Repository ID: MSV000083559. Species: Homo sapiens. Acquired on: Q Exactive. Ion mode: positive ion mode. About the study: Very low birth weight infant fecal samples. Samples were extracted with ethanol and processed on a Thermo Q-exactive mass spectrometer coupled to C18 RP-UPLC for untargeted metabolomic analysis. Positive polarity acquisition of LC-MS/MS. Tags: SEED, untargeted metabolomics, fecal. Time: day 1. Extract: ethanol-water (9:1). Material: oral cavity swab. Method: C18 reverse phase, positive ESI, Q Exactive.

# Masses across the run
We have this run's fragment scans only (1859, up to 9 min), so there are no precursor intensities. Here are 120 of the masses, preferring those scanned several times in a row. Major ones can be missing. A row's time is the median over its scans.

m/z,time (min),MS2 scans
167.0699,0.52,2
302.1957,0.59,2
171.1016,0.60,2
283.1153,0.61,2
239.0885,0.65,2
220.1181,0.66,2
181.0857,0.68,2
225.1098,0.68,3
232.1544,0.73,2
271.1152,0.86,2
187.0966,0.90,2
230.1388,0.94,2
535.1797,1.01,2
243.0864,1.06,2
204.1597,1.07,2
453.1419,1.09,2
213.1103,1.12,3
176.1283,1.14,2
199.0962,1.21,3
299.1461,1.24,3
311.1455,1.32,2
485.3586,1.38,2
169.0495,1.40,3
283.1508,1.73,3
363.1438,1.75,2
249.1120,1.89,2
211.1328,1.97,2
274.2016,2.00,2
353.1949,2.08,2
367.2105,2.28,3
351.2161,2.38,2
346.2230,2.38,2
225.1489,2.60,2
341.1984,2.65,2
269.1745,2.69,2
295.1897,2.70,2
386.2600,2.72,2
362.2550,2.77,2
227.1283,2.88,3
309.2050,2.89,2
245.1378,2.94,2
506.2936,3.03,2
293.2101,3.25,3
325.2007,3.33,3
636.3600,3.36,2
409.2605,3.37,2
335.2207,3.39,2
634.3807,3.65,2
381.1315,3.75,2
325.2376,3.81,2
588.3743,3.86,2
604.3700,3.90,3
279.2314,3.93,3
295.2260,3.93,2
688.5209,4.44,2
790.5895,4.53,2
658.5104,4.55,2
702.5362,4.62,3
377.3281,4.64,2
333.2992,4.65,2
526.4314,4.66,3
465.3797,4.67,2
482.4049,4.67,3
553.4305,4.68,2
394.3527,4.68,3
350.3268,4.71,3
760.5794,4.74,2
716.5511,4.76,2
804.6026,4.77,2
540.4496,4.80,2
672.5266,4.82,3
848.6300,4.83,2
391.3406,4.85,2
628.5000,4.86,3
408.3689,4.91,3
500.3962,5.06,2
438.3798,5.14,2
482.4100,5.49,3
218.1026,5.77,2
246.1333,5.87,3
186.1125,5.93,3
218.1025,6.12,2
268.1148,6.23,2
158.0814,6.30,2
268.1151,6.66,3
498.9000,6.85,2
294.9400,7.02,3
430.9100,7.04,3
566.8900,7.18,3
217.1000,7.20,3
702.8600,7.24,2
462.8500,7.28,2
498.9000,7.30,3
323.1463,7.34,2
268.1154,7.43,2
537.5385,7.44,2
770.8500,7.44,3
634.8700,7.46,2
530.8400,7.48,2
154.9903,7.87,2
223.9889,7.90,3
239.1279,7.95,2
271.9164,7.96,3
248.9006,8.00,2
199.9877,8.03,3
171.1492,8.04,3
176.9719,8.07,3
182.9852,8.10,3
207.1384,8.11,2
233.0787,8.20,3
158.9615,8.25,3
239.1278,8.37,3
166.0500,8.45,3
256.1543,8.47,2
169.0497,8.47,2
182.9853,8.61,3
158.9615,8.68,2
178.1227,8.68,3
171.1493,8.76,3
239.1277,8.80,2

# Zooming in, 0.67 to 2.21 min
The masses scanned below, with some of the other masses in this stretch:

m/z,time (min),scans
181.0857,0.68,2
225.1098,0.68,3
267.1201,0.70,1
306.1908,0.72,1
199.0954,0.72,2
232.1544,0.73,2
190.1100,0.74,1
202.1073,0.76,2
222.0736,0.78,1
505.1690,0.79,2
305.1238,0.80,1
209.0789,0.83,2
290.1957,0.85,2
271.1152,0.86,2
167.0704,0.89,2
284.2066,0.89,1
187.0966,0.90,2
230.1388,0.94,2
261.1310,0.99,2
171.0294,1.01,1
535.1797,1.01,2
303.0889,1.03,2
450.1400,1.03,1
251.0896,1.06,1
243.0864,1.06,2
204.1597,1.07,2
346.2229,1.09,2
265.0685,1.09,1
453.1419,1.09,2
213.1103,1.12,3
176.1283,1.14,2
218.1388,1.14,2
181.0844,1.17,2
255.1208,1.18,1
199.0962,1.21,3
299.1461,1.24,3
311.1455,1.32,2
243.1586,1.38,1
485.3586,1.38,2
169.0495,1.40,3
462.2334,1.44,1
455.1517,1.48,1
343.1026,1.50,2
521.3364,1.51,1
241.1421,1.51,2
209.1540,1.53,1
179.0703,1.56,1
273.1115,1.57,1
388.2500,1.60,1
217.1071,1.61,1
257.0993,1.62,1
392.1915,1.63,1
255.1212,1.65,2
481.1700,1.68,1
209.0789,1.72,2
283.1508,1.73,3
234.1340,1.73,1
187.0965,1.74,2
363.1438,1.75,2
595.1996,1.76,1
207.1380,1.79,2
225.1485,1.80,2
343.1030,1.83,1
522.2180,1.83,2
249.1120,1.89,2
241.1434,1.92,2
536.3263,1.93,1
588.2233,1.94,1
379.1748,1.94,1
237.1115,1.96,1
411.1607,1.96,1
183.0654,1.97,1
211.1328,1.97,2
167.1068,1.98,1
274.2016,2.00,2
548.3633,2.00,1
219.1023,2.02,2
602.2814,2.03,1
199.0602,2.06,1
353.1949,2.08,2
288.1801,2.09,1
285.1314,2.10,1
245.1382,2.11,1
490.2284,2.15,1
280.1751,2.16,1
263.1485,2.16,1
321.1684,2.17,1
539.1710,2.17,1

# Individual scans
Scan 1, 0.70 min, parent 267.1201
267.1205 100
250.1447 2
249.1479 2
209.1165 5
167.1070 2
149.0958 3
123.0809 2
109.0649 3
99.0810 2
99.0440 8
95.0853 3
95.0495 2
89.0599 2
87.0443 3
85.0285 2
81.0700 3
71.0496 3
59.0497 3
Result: Ion C12H20NaO5+, likely [M+Na]+ of C12H20O5; structure open. A better scan would help confirm this.
Assigned peaks: 267.1205 precursor | 209.1165 C12H17O3+ | 167.1070 C10H15O2+ | 149.0958 C10H13O+ | 109.0649 C7H9O+ | 99.0810 C6H11O+ | 99.0440 C5H7O2+ | 95.0853 C7H11+ | 95.0495 C6H7O+ | 89.0599 C4H9O2+ | 87.0443 C4H7O2+ | 85.0285 C4H5O2+ | 81.0700 C6H9+ | 71.0496 C4H7O+ | 59.0497 C3H7O+

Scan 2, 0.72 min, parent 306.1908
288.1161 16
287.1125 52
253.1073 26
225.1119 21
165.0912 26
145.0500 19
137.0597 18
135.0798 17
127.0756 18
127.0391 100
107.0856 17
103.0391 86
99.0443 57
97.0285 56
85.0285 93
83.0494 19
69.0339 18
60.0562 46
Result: Ion formula probably C14H28NO6+. A better scan would help confirm this.
Assigned peaks: 225.1119 C12H17O4+ | 165.0912 C10H13O2+ | 145.0500 C6H9O4+ | 137.0597 C8H9O2+ | 127.0756 C7H11O2+ | 127.0391 C6H7O3+ | 107.0856 C8H11+ | 103.0391 C4H7O3+ | 99.0443 C5H7O2+ | 97.0285 C5H5O2+ | 85.0285 C4H5O2+ | 83.0494 C5H7O+ | 69.0339 C4H5O+

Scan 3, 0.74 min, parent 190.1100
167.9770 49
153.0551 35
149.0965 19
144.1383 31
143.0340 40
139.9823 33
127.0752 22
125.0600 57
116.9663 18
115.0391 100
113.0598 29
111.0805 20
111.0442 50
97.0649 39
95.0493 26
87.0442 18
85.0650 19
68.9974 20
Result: No formula scored well. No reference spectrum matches.

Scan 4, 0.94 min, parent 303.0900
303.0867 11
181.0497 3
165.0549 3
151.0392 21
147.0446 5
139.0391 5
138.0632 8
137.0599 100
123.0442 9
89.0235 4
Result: Ranked ion formulas (unconfirmed): C13H19O6S+ 0.37. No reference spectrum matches.

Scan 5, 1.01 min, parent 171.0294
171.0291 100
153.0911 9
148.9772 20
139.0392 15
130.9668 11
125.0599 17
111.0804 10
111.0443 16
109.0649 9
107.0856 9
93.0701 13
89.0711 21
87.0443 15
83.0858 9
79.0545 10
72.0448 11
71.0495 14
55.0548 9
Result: Ion formula probably C7H7O5+. A better scan would help confirm this.

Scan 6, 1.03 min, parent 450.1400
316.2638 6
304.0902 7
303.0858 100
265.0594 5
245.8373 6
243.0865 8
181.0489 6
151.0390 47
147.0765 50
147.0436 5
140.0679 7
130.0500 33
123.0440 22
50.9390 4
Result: Ion formula probably C21H24NO10+.
Assigned peaks: 303.0858 C16H15O6+ | 243.0865 C11H15O6+ | 181.0489 C9H9O4+ | 151.0390 C8H7O3+ | 147.0436 C9H7O2+ | 130.0500 C5H8NO3+ | 123.0440 C7H7O2+
Structure candidates for C21H23NO10 [M+H]+, most likely first: O=C(O)CCC(NCc1c(O)cc(O)c2c1OC(c1ccc(O)c(O)c1)C(O)C2)C(=O)O (in silico) (14%) | something else (86%)

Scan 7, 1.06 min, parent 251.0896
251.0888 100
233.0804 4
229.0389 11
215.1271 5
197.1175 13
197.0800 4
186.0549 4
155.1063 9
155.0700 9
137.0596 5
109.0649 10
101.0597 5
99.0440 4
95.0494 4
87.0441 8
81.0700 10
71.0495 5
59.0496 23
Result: Ion formula probably C11H16NaO5+.
Assigned peaks: 251.0888 precursor | 197.0800 C10H13O4+ loss of CH3NaO | 155.1063 C9H15O2+ loss of C2HNaO3 | 155.0700 C8H11O3+ loss of C3H5NaO2 | 137.0596 C8H9O2+ | 109.0649 C7H9O+ | 101.0597 C5H9O2+ | 99.0440 C5H7O2+ | 95.0494 C6H7O+ | 87.0441 C4H7O2+ | 81.0700 C6H9+ | 71.0495 C4H7O+ | 59.0496 C3H7O+

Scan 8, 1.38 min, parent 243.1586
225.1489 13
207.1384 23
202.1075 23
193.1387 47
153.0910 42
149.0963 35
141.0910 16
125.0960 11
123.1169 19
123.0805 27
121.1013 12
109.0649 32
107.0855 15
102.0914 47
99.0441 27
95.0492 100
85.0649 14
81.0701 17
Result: Ion C13H23O4+, likely [M+H]+ of C13H22O4; structure open.
Assigned peaks: 225.1489 C13H21O3+ loss of H2O | 207.1384 C13H19O2+ loss of 2 H2O | 153.0910 C9H13O2+ loss of C4H10O2 | 149.0963 C10H13O+ | 141.0910 C8H13O2+ | 123.1169 C9H15+ | 121.1013 C9H13+ | 109.0649 C7H9O+ | 107.0855 C8H11+ | 99.0441 C5H7O2+ | 95.0492 C6H7O+ | 85.0649 C5H9O+ | 81.0701 C6H9+

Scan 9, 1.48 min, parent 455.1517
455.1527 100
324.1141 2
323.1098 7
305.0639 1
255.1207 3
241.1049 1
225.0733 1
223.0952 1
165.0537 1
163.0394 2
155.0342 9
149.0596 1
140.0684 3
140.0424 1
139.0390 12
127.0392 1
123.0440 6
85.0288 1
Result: Losses from the precursor: C5H8O4 to 323.1098. By mass alone: 85.0288 C4H5O2+. No formula scored well. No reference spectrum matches.

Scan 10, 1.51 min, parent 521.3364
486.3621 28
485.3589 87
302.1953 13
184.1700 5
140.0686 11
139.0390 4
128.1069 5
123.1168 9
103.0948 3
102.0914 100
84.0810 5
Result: Losses from the precursor: HCl to 485.3589. By mass alone: 123.1168 C9H15+. No formula scored well. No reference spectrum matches.

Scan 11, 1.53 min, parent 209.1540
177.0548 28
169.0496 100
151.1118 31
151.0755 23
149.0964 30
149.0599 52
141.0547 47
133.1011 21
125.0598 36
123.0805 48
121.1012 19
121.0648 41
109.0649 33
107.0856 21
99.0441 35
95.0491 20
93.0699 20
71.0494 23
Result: Ion C13H21O2+, likely [M+H]+ of C13H20O2; structure open.
Assigned peaks: 151.1118 C10H15O+ loss of C3H6O | 151.0755 C9H11O2+ loss of C4H10 | 149.0964 C10H13O+ loss of C3H8O | 133.1011 C10H13+ loss of C3H8O2 | 125.0598 C7H9O2+ loss of C6H12 | 121.1012 C9H13+ loss of C4H8O2 | 121.0648 C8H9O+ loss of C5H12O | 109.0649 C7H9O+ | 107.0856 C8H11+ | 99.0441 C5H7O2+ | 95.0491 C6H7O+ | 93.0699 C7H9+ | 71.0494 C4H7O+

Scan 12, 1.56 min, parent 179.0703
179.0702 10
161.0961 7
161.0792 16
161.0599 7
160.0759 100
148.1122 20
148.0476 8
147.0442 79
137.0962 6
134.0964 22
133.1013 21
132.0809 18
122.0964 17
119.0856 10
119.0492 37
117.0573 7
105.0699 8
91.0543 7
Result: The ion is C10H11O3+.

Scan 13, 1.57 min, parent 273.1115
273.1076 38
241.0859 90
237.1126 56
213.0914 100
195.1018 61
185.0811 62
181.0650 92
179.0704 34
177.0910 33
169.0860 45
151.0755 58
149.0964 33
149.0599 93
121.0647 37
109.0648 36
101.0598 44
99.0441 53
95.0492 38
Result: Ion C16H17O4+, likely [M+H]+ of C16H16O4; structure open.
Assigned peaks: 241.0859 C15H13O3+ loss of CH4O | 213.0914 C14H13O2+ loss of C2H4O2 | 185.0811 C9H13O4+ loss of C7H4 | 181.0650 C13H9O+ loss of C3H8O3 | 179.0704 C10H11O3+ loss of C6H6O | 177.0910 C11H13O2+ loss of C5H4O2 | 169.0860 C9H13O3+ | 151.0755 C9H11O2+ | 149.0964 C10H13O+ | 149.0599 C9H9O2+ | 121.0647 C8H9O+ | 109.0648 C7H9O+ | 101.0598 C5H9O2+ | 99.0441 C5H7O2+ | 95.0492 C6H7O+
Structure candidates for C16H16O4 [M+H]+, most likely first: 3,3'-dimethoxystilbene-4,4'-diol, COc1cc(C=Cc2ccc(O)c(OC)c2)ccc1O (18%) | COc1ccc(C=Cc2ccc(OC)c(O)c2)cc1O (6%) | something else (76%)

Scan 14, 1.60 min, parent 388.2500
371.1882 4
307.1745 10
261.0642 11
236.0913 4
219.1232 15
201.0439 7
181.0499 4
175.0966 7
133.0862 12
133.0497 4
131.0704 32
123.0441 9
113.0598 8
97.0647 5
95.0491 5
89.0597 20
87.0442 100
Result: By mass alone: 89.0597 C4H9O2+, 87.0442 C4H7O2+. Possible markers: 89.0597 (polyethylene glycol unit). Ranked ion formulas (unconfirmed): C20H38NO4S+ 0.13. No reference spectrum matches.

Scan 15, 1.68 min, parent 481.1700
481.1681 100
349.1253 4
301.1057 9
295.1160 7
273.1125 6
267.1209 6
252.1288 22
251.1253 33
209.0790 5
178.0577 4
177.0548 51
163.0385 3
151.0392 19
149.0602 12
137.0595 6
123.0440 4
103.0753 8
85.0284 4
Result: Losses from the precursor: C6H12O6 to 301.1057. By mass alone: 85.0284 C4H5O2+. No formula scored well. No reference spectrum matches.

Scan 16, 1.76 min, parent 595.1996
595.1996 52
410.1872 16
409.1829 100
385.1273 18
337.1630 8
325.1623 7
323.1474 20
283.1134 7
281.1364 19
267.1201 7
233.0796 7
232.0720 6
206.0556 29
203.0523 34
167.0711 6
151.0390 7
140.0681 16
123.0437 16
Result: Ion C26H36NaO14+, likely [M+Na]+ of C26H36O14; structure open. This ion alone may not settle the call.
Assigned peaks: 595.1996 precursor | 409.1829 C19H30NaO8+ | 385.1273 C19H22NaO7+ | 325.1623 C15H26NaO6+ | 281.1364 C13H22NaO5+ | 267.1201 C12H20NaO5+ | 206.0556 C9H11NaO4+• | 203.0523 C6H12NaO6+ | 167.0711 C9H11O3+ | 151.0390 C8H7O3+ | 123.0437 C7H7O2+

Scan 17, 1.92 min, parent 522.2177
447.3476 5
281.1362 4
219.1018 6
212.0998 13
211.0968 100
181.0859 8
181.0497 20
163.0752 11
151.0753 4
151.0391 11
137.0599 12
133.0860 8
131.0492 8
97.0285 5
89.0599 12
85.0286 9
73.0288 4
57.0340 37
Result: Ion C22H36NO13+, likely [M+NH4]+ of C22H32O13; structure open.
Assigned peaks: 219.1018 C13H15O3+ | 211.0968 C11H15O4+ | 181.0859 C10H13O3+ | 181.0497 C9H9O4+ | 163.0752 C10H11O2+ | 151.0753 C9H11O2+ | 151.0391 C8H7O3+ | 137.0599 C8H9O2+ | 133.0860 C6H13O3+ | 131.0492 C9H7O+ | 97.0285 C5H5O2+ | 89.0599 C4H9O2+ | 85.0286 C4H5O2+ | 73.0288 C3H5O2+ | 57.0340 C3H5O+

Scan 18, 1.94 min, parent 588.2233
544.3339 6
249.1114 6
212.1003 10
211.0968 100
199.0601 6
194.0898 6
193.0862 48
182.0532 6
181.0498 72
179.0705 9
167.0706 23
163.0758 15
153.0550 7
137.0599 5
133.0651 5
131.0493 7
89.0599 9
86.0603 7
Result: By mass alone: 89.0599 C4H9O2+, 86.0603 C4H8NO+. No formula scored well. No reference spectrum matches.

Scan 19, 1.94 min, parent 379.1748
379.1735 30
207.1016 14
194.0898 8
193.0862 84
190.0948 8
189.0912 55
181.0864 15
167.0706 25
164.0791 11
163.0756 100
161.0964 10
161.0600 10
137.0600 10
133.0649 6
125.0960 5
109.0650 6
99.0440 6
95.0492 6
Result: Ion formula probably C20H27O7+. This ion alone may not settle the call.
Assigned peaks: 379.1735 precursor | 207.1016 C12H15O3+ | 193.0862 C11H13O3+ | 189.0912 C12H13O2+ | 181.0864 C10H13O3+ | 167.0706 C9H11O3+ | 163.0756 C10H11O2+ | 161.0964 C11H13O+ | 161.0600 C10H9O2+ | 137.0600 C8H9O2+ | 133.0649 C9H9O+ | 109.0650 C7H9O+ | 99.0440 C5H7O2+ | 95.0492 C6H7O+

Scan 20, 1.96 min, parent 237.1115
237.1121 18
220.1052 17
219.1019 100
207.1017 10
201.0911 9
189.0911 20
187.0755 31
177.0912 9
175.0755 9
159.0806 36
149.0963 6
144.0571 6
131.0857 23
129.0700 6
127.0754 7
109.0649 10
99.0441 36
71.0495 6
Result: Ion C13H17O4+, likely [M+H]+ of C13H16O4; structure open.
Assigned peaks: 237.1121 precursor | 219.1019 C13H15O3+ loss of H2O | 207.1017 C12H15O3+ loss of CH2O | 201.0911 C13H13O2+ loss of 2 H2O | 189.0911 C12H13O2+ loss of CH4O2 | 187.0755 C12H11O2+ | 177.0912 C11H13O2+ loss of C2H4O2 | 175.0755 C11H11O2+ loss of C2H6O2 | 159.0806 C11H11O+ loss of C2H6O3 | 149.0963 C10H13O+ loss of C3H4O3 | 131.0857 C10H11+ | 129.0700 C10H9+ | 127.0754 C7H11O2+ | 109.0649 C7H9O+ | 99.0441 C5H7O2+ | 71.0495 C4H7O+

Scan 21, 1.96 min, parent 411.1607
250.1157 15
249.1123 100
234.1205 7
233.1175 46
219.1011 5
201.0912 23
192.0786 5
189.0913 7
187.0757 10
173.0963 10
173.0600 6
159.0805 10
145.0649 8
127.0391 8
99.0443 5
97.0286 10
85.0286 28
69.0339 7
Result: By mass alone: 85.0286 C4H5O2+. Ranked ion formulas (unconfirmed): C15H27N2O11+ 0.25. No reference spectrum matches.

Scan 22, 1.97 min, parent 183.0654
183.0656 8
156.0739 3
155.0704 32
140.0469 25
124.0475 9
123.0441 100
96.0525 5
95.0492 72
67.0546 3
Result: Ion C9H11O4+, likely [M+H]+ of C9H10O4; structure open.
Assigned peaks: 183.0656 precursor | 155.0704 C8H11O3+ loss of CO | 140.0469 C7H8O3+• | 123.0441 C7H7O2+ loss of C2H4O2 | 95.0492 C6H7O+ loss of C3H4O3
Structure candidates for C9H10O4 [M+H]+, most likely first: Syringaldehyde, COc1cc(C=O)cc(OC)c1O (29%) | 5-hydroxy-2,4-dimethoxybenzaldehyde, COc1cc(OC)c(C=O)cc1O (3%) | 4-hydroxy-2,5-dimethoxybenzaldehyde, COc1cc(C=O)c(OC)cc1O (3%) | something else (65%)

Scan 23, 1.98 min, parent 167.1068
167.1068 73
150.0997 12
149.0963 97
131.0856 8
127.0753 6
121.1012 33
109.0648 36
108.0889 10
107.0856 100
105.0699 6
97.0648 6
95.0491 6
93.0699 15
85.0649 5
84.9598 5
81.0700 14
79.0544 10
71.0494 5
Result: The ion is C10H15O2+.
Assigned peaks: 167.1068 precursor | 149.0963 C10H13O+ loss of H2O | 131.0856 C10H11+ loss of 2 H2O | 127.0753 C7H11O2+ loss of C3H4 | 121.1012 C9H13+ loss of CH2O2 | 109.0648 C7H9O+ loss of C3H6O | 107.0856 C8H11+ loss of C2H4O2 | 105.0699 C8H9+ loss of C2H6O2 | 97.0648 C6H9O+ loss of C4H6O | 95.0491 C6H7O+ loss of C4H8O | 93.0699 C7H9+ loss of C3H6O2 | 85.0649 C5H9O+ loss of C5H6O | 81.0700 C6H9+ loss of C4H6O2 | 79.0544 C6H7+ loss of C4H8O2 | 71.0494 C4H7O+ loss of C6H8O

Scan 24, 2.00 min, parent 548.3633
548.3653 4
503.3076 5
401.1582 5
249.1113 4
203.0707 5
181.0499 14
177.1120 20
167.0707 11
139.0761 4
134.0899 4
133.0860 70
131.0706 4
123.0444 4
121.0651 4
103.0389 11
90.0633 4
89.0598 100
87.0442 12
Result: Ion C24H54NO12+, likely [M+NH4]+ of C24H50O12; structure open.
Assigned peaks: 548.3653 precursor | 503.3076 C22H47O12+ loss of C2H7N | 203.0707 C12H11O3+ | 181.0499 C9H9O4+ | 177.1120 C8H17O4+ | 167.0707 C9H11O3+ | 133.0860 C6H13O3+ | 103.0389 C4H7O3+ | 89.0598 C4H9O2+ | 87.0442 C4H7O2+

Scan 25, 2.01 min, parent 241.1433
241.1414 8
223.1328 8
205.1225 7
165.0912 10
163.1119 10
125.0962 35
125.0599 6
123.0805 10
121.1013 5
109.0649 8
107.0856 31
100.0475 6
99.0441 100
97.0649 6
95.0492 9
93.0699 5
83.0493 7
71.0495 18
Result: Ion C13H21O4+, likely [M+H]+ of C13H20O4; structure open.
Assigned peaks: 241.1414 precursor | 223.1328 C13H19O3+ loss of H2O | 205.1225 C13H17O2+ loss of 2 H2O | 165.0912 C10H13O2+ loss of C3H8O2 | 163.1119 C11H15O+ loss of C2H6O3 | 125.0599 C7H9O2+ | 121.1013 C9H13+ | 109.0649 C7H9O+ | 107.0856 C8H11+ | 99.0441 C5H7O2+ | 97.0649 C6H9O+ | 95.0492 C6H7O+ | 93.0699 C7H9+ | 83.0493 C5H7O+ | 71.0495 C4H7O+
Structure candidates for C13H20O4 [M+H]+, most likely first: 6,6-dimethylundecane-2,5,7,10-tetrone, CC(=O)CCC(=O)C(C)(C)C(=O)CCC(C)=O (in silico) (13%) | tridecane-2,5,9,12-tetrone, CC(=O)CCC(=O)CCCC(=O)CCC(C)=O (8%) | CC12CCC3(OO1)C(C)(C)CCC(=O)C3(C)O2 (3%) | something else (76%)

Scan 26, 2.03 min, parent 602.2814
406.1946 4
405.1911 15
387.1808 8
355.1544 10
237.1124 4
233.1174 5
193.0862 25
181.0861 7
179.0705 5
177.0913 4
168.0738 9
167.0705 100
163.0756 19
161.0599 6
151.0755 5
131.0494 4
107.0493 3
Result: Tentatively COc1cc(CC(CO)C(COC2OC(CO)C(O)C(O)C2O)Cc2cc(OC)c(O)c(OC)c2)cc(OC)c1O or a related isomer (C28H40O13, [M+NH4]+). Class: Lignan glycosides.
Assigned peaks: 405.1911 C22H29O7+ | 237.1124 C13H17O4+ | 233.1174 C14H17O3+ | 193.0862 C11H13O3+ | 181.0861 C10H13O3+ | 179.0705 C10H11O3+ | 177.0913 C11H13O2+ | 167.0705 C9H11O3+ | 163.0756 C10H11O2+ | 161.0599 C10H9O2+ | 151.0755 C9H11O2+ | 131.0494 C9H7O+
Structure candidates for C28H40O13 [M+NH4]+, most likely first: COc1cc(CC(CO)C(COC2OC(CO)C(O)C(O)C2O)Cc2cc(OC)c(O)c(OC)c2)cc(OC)c1O (23%) | COCC(Cc1cc(OC)c(O)c(OC)c1)C(COC1OC(CO)C(O)C(O)C1O)Cc1cc(O)c(O)c(OC)c1 (4%) | COc1cc(CC(CO)C(CO)Cc2cc(OC)c(OC3OC(CO)C(O)C(O)C3O)c(OC)c2)cc(OC)c1O (3%) | something else (70%)

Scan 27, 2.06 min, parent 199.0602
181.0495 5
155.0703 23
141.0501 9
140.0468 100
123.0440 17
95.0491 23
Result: Syringic acid, C9H10O5, [M+H]+, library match (level 2). SMILES c1(C(=O)O)cc(OC)c(O)c(OC)c1.
Assigned peaks: 181.0495 C9H9O4+ loss of H2O | 155.0703 C8H11O3+ loss of CO2 | 140.0468 C7H8O3+• | 123.0440 C7H7O2+ loss of C2H4O3 | 95.0491 C6H7O+

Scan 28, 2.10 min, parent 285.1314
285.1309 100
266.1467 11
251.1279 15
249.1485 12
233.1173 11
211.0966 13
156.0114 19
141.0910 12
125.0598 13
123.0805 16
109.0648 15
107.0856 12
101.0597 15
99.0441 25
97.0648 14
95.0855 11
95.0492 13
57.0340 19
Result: By mass alone: 107.0856 C8H11+, 95.0855 C7H11+, 57.0340 C3H5O+. No formula scored well. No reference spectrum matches.

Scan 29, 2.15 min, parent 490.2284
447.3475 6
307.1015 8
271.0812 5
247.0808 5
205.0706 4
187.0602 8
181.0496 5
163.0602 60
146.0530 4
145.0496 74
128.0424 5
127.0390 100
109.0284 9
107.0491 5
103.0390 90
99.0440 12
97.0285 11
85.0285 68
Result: Tentatively CC(CCc1ccc(O)cc1)OC1OC(COC(=O)CC(C)(O)CC(=O)O)C(O)C(O)C1O or a related isomer (C22H32O11, [M+NH4]+).
Assigned peaks: 307.1015 C12H19O9+ | 271.0812 C12H15O7+ | 247.0808 C10H15O7+ | 205.0706 C8H13O6+ | 187.0602 C8H11O5+ | 181.0496 C9H9O4+ | 163.0602 C6H11O5+ | 145.0496 C6H9O4+ | 127.0390 C6H7O3+ | 109.0284 C6H5O2+ | 107.0491 C7H7O+ | 103.0390 C4H7O3+ | 99.0440 C5H7O2+ | 97.0285 C5H5O2+ | 85.0285 C4H5O2+
Structure candidates for C22H32O11 [M+NH4]+, most likely first: CC(CCc1ccc(O)cc1)OC1OC(COC(=O)CC(C)(O)CC(=O)O)C(O)C(O)C1O (24%) | something else (76%)

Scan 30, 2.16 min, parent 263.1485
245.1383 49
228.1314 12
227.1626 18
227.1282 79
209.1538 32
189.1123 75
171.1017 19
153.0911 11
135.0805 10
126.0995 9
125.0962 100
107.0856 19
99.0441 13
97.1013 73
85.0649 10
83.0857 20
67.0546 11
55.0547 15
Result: [M+H]+ of C12H22O6. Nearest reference: MG 9:1;O2; the fit is partial.
Assigned peaks: 245.1383 C12H21O5+ loss of H2O | 227.1282 C12H19O4+ loss of 2 H2O | 189.1123 C9H17O4+ loss of C3H6O2 | 171.1017 C9H15O3+ loss of C3H8O3 | 153.0911 C9H13O2+ | 107.0856 C8H11+ | 97.1013 C7H13+ | 83.0857 C6H11+ | 67.0546 C5H7+ | 55.0547 C4H7+

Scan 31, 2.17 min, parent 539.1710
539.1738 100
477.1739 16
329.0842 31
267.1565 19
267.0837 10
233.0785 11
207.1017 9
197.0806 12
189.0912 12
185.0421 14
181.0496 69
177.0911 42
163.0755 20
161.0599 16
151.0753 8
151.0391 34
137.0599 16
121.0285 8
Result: Tentatively COc1cc(C=CCO)cc(OC)c1OC1OC(COC(=O)CC(C)(O)CC(=O)O)C(O)C(O)C1O or a related isomer (C23H32O13, [M+Na]+).
Assigned peaks: 539.1738 precursor | 477.1739 C22H30NaO10+ loss of CH2O3 | 329.0842 C12H18NaO9+ | 267.1565 C13H24NaO4+ | 267.0837 C11H16NaO6+ | 233.0785 C11H14NaO4+ | 207.1017 C12H15O3+ | 197.0806 C10H13O4+ | 189.0912 C12H13O2+ | 185.0421 C6H10NaO5+ | 181.0496 C9H9O4+ | 177.0911 C11H13O2+ | 163.0755 C10H11O2+ | 161.0599 C10H9O2+ | 151.0753 C9H11O2+ | 151.0391 C8H7O3+ | 137.0599 C8H9O2+ | 121.0285 C7H5O2+
Structure candidates for C23H32O13 [M+Na]+, most likely first: COc1cc(C=CCO)cc(OC)c1OC1OC(COC(=O)CC(C)(O)CC(=O)O)C(O)C(O)C1O (41%) | COC(=O)CCc1ccc(OC)cc1OC1OC(COC(=O)CC(C)(O)CC(=O)O)C(O)C(O)C1O (10%) | something else (49%)

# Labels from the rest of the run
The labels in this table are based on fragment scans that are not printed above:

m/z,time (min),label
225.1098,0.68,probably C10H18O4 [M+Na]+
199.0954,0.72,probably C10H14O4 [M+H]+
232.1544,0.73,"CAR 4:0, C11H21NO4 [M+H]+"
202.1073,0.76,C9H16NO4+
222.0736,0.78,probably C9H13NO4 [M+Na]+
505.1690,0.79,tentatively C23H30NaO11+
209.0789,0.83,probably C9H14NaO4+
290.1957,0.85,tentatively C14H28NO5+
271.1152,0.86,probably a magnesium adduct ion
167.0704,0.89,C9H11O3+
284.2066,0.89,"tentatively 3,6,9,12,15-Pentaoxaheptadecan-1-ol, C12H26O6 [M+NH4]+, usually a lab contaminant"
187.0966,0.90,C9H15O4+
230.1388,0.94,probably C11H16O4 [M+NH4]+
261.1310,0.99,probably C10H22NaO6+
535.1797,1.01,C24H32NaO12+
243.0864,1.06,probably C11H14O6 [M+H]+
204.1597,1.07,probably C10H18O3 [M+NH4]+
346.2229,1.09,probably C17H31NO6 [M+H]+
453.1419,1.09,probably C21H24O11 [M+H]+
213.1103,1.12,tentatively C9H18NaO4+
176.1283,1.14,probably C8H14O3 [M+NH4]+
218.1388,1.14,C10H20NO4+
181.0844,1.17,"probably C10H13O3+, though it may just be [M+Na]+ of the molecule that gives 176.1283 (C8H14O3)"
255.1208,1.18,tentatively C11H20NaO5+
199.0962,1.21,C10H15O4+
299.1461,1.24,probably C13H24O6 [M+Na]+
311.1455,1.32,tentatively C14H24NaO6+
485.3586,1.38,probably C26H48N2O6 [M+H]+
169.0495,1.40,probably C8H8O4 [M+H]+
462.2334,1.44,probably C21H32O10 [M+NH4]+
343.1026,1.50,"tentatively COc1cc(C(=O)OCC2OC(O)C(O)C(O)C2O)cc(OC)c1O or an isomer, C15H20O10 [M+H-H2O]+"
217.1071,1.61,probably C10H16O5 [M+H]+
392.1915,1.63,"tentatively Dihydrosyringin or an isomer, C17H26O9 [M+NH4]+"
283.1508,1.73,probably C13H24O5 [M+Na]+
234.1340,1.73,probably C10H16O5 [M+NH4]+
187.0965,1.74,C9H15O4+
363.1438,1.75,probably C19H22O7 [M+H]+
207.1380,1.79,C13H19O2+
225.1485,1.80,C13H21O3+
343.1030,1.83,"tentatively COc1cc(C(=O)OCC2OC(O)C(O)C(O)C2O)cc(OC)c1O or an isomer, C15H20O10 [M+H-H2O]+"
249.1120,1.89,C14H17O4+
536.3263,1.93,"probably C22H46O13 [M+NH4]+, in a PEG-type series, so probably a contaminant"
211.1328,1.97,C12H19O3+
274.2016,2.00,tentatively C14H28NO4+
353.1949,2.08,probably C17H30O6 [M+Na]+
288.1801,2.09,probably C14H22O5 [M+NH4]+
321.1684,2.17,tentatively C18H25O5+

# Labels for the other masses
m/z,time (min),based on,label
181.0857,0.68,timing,probably [M+H-H2O]+ of the molecule that gives 199.0954 (C10H14O4)
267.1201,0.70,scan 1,probably C12H20O5 [M+Na]+
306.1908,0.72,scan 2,tentatively C14H28NO6+
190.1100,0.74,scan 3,unlabelled
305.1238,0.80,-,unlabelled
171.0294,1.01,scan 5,tentatively C7H7O5+
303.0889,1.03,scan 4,unlabelled
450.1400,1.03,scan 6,tentatively C21H24NO10+
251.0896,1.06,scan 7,tentatively C11H16NaO5+
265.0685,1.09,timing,probably [M+Na]+ of the molecule that gives 243.0864 (C11H14O6)
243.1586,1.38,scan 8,probably C13H22O4 [M+H]+
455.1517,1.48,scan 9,unlabelled
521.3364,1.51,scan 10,unlabelled
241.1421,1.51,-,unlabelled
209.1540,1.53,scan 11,probably C13H20O2 [M+H]+
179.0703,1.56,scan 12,probably C10H11O3+
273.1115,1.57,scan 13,probably C16H16O4 [M+H]+
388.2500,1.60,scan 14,unlabelled
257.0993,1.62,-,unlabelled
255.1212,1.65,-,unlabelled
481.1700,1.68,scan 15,unlabelled
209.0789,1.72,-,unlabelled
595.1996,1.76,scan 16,probably C26H36O14 [M+Na]+
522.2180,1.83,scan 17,probably C22H32O13 [M+NH4]+
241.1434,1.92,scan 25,probably C13H20O4 [M+H]+
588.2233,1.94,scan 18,unlabelled
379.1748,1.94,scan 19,tentatively C20H27O7+
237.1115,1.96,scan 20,probably C13H16O4 [M+H]+
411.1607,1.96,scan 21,unlabelled
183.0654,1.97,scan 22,probably C9H10O4 [M+H]+
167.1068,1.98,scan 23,C10H15O2+
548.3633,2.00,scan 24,"probably C24H50O12 [M+NH4]+, in a PEG-type series, so probably a contaminant"
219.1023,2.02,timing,probably [M+H-H2O]+ of the molecule that gives 237.1115 (C13H16O4)
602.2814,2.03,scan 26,"tentatively COc1cc(CC(CO)C(COC2OC(CO)C(O)C(O)C2O)Cc2cc(OC)c(O)c(OC)c2)cc(OC)c1O or an isomer, C28H40O13 [M+NH4]+"
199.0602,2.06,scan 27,"putatively Syringic acid, C9H10O5 [M+H]+"
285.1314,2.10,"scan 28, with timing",probably [M+Na]+ of the molecule that gives 263.1485 (tentatively MG 9:1;O2 or an isomer)
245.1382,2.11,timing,probably [M+H-H2O]+ of the molecule that gives 263.1485 (tentatively MG 9:1;O2 or an isomer)
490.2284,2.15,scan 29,"tentatively CC(CCc1ccc(O)cc1)OC1OC(COC(=O)CC(C)(O)CC(=O)O)C(O)C(O)C1O or an isomer, C22H32O11 [M+NH4]+"
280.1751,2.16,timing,probably [M+NH4]+ of the molecule that gives 263.1485 (tentatively MG 9:1;O2 or an isomer)
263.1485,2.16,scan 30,"tentatively MG 9:1;O2 or an isomer, C12H22O6 [M+H]+"
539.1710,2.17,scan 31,"tentatively COc1cc(C=CCO)cc(OC)c1OC1OC(COC(=O)CC(C)(O)CC(=O)O)C(O)C(O)C1O or an isomer, C23H32O13 [M+Na]+"

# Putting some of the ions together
- At 0.72 min, 2 masses probably come from one molecule, C10H14O4: 199.0954 [M+H]+ and 181.0857 [M+H-H2O]+.
- At 1.06 min, 2 masses probably come from one molecule, C11H14O6: 243.0864 [M+H]+ and 265.0685 [M+Na]+.
- At 1.96 min, 2 masses probably come from one molecule, C13H16O4: 237.1115 [M+H]+ and 219.1023 [M+H-H2O]+.
- At 2.16 min, 4 masses probably come from one molecule, tentatively MG 9:1;O2 or an isomer (C12H22O6): 263.1485 [M+H]+, 285.1314 [M+Na]+, 280.1751 [M+NH4]+ and 245.1382 [M+H-H2O]+.